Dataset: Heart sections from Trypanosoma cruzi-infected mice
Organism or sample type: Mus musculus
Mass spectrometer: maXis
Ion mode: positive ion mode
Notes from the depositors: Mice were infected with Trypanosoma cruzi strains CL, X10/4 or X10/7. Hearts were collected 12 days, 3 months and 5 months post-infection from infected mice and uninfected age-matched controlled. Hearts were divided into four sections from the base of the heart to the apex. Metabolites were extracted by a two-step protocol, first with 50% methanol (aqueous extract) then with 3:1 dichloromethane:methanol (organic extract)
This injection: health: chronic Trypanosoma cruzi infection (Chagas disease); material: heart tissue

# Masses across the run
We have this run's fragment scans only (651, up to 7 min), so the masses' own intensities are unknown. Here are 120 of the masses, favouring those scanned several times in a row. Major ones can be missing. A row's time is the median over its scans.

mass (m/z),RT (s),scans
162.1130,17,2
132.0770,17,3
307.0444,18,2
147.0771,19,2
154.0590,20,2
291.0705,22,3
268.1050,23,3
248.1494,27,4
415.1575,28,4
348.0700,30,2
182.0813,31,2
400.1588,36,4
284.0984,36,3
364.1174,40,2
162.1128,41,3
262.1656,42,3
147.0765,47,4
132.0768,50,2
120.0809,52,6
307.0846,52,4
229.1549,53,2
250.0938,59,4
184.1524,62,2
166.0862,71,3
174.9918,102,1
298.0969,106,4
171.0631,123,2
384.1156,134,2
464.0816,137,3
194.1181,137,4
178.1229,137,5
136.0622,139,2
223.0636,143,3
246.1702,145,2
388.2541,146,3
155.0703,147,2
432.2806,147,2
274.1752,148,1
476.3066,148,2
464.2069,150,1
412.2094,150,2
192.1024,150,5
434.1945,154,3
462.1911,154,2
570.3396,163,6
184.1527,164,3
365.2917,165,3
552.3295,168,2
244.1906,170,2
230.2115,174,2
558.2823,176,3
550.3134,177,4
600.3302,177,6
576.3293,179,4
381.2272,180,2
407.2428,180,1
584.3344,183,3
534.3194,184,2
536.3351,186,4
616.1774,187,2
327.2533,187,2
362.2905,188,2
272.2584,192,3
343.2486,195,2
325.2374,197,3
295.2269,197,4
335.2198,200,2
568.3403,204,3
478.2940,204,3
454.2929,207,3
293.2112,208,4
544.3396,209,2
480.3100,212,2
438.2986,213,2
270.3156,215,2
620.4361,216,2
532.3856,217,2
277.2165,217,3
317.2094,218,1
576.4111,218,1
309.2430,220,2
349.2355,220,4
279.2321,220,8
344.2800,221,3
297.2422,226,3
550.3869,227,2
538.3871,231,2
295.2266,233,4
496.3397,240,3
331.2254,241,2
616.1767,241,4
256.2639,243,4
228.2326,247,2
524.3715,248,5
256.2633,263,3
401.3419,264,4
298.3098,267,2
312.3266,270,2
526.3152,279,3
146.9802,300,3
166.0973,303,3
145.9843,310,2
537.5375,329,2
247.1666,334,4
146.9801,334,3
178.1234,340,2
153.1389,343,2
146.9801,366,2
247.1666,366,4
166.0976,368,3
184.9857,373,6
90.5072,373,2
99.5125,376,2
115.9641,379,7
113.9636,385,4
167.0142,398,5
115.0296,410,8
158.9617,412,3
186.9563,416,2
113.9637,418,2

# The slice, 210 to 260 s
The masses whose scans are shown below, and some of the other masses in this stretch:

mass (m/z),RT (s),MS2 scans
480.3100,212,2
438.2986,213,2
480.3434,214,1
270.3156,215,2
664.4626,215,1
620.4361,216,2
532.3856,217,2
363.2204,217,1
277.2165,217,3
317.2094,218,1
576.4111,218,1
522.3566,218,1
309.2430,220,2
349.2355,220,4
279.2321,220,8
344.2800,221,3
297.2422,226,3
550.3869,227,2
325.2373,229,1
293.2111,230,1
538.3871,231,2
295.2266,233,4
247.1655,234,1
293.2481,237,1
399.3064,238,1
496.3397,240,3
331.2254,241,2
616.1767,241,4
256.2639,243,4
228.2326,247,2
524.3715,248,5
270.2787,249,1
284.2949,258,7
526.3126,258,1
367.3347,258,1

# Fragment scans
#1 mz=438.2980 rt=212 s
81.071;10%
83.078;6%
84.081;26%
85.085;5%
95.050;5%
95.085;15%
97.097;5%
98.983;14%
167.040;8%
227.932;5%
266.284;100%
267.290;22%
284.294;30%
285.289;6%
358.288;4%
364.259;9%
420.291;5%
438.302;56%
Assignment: Likely formula C21H44NO6P ([M+H]+, ion C21H45NO6P+). Class: Glycerophospholipids.

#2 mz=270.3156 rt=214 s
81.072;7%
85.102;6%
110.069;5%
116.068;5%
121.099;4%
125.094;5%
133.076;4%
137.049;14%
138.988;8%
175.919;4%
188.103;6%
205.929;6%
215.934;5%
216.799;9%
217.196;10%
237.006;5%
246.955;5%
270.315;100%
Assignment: Tentative composition C18H40N+.

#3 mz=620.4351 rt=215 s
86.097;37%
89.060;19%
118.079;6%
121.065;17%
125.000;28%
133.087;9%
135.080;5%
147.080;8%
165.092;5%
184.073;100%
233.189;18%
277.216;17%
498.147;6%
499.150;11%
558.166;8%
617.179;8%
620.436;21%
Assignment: Fragments with one fitting formula: 133.087 C6H13O3+, 89.060 C4H9O2+, 86.097 C5H12N+. Commonly read as 89.060 (polyethylene glycol unit), though other structures fit.

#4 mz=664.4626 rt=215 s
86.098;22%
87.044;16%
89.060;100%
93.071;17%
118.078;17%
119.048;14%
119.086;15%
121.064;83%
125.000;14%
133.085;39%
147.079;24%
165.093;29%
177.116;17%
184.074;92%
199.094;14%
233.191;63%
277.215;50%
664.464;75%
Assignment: Fragments with one fitting formula: 119.086 C9H11+, 93.071 C7H9+, 89.060 C4H9O2+, 87.044 C4H7O2+. Commonly read as 89.060 (polyethylene glycol unit), though other structures fit.

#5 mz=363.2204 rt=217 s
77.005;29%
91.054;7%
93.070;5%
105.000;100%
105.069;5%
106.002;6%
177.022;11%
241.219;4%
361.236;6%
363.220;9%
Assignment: Likely formula C18H34O5S ([M+H]+, ion C18H35O5S+). Class: Carboxylic acids and derivatives.

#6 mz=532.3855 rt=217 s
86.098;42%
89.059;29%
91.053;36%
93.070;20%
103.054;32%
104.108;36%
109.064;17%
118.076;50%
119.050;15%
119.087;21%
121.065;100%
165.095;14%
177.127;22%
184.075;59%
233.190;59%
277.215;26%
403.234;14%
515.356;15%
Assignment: Fragments with one fitting formula: 119.087 C9H11+, 104.108 C5H14NO+, 103.054 C8H7+, 89.059 C4H9O2+, 86.098 C5H12N+. Commonly read as 104.108 (choline), 89.059 (polyethylene glycol unit), though other structures fit.

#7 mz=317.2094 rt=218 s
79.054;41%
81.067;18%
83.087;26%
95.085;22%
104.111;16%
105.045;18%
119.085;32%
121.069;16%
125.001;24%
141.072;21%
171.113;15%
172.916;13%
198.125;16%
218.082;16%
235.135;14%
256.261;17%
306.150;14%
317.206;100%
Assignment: Fragments with one fitting formula: 119.085 C9H11+, 79.054 C6H7+.

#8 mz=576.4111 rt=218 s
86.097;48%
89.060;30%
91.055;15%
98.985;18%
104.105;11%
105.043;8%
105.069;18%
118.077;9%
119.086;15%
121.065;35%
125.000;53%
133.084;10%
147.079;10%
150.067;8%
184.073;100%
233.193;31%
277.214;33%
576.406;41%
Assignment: Fragments with one fitting formula: 119.086 C9H11+, 91.055 C7H7+, 89.060 C4H9O2+, 86.097 C5H12N+. Commonly read as 89.060 (polyethylene glycol unit), though other structures fit.

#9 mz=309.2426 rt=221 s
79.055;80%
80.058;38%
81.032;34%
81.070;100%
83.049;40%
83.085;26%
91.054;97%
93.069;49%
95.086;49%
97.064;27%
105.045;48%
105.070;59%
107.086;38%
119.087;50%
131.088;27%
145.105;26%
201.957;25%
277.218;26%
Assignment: Ion formula C19H33O3+; adduct and structure open.

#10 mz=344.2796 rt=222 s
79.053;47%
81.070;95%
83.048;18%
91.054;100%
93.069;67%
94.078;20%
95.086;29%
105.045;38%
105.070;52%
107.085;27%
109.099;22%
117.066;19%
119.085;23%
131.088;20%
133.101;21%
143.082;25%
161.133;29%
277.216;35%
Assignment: Likely formula C19H34O4 ([M+NH4]+, ion C19H38NO4+).

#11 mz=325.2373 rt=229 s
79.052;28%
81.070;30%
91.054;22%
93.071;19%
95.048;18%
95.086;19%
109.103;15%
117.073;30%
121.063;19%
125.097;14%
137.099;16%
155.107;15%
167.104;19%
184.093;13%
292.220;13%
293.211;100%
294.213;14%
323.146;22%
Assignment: Tentative composition C19H33O4+.

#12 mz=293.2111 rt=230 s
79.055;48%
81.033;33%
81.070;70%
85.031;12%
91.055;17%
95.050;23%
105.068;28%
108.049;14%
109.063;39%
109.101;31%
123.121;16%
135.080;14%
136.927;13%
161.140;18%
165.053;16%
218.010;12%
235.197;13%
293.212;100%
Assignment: Ion formula C18H29O3+; adduct and structure open.

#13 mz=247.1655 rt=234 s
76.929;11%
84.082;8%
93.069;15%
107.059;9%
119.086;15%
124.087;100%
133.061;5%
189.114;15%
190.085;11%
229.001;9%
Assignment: Tentative composition C11H23N2O4+.

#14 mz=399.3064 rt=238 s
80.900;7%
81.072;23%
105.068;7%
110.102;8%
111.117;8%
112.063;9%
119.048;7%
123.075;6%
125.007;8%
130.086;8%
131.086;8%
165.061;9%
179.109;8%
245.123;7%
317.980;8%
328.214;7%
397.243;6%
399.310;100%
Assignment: Fragments with one fitting formula: 131.086 C10H11+, 111.117 C8H15+.

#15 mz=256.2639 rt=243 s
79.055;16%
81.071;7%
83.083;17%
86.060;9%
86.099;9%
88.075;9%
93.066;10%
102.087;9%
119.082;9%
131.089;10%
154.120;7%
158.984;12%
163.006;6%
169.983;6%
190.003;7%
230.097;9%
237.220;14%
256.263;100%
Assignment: Ion formula C16H34NO+; adduct and structure open. A better scan would help confirm this.

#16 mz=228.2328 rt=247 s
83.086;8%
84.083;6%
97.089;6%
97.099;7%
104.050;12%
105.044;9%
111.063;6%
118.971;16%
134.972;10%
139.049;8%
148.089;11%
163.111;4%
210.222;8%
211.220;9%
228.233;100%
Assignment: Tentative composition C14H30NO+. A better scan would help confirm this.

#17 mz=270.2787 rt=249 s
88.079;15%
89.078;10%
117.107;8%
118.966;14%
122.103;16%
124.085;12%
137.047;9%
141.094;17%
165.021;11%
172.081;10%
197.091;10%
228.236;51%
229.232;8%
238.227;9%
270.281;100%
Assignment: Tentative composition C17H36NO+. Much of the strong signal is not assigned to this ion.

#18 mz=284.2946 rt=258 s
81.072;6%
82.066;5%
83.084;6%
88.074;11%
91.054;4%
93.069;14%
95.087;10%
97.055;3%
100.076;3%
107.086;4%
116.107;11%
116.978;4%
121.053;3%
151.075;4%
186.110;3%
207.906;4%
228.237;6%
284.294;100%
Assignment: Ion formula C18H38NO+; adduct and structure open.

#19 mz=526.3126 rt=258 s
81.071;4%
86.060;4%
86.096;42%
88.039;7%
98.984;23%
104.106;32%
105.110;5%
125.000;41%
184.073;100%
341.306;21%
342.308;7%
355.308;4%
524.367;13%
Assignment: Probably LPS 18:0, C24H48NO9P, as [M+H]+.

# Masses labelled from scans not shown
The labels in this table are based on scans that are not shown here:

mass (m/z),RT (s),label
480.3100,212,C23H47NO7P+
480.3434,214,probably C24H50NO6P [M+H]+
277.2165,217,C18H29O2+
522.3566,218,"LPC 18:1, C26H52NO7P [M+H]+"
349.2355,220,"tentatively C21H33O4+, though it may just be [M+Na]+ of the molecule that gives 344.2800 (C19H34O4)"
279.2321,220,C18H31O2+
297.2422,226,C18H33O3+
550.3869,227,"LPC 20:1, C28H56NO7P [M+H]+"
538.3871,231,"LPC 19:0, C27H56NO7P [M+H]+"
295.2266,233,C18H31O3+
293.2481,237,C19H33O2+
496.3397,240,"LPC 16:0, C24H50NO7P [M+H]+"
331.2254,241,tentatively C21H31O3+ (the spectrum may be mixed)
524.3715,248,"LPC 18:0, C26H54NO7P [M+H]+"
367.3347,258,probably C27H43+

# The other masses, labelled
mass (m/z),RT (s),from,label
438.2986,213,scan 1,probably C21H44NO6P [M+H]+
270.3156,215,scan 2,tentatively C18H40N+
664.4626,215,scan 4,unassigned
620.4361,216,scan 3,unassigned
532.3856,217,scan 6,unassigned
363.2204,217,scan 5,probably C18H34O5S [M+H]+
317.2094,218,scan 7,unassigned
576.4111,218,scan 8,unassigned
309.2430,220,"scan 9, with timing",probably [M+H-H2O]+ of the molecule that gives 344.2800 (C19H34O4)
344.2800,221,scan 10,probably C19H34O4 [M+NH4]+
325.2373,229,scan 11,tentatively C19H33O4+
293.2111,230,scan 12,probably C18H29O3+
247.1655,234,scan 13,tentatively C11H23N2O4+
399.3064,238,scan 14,unassigned
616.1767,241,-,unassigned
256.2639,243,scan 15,probably C16H34NO+
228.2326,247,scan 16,tentatively C14H30NO+
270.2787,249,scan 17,tentatively C17H36NO+ (the spectrum may be mixed)
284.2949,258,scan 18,probably C18H38NO+
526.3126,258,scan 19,"likely LPS 18:0, C24H48NO9P [M+H]+"

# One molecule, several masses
- At 221 s, 2 masses probably come from one molecule, C19H34O4: 344.2800 [M+NH4]+ and 309.2430 [M+H-H2O]+.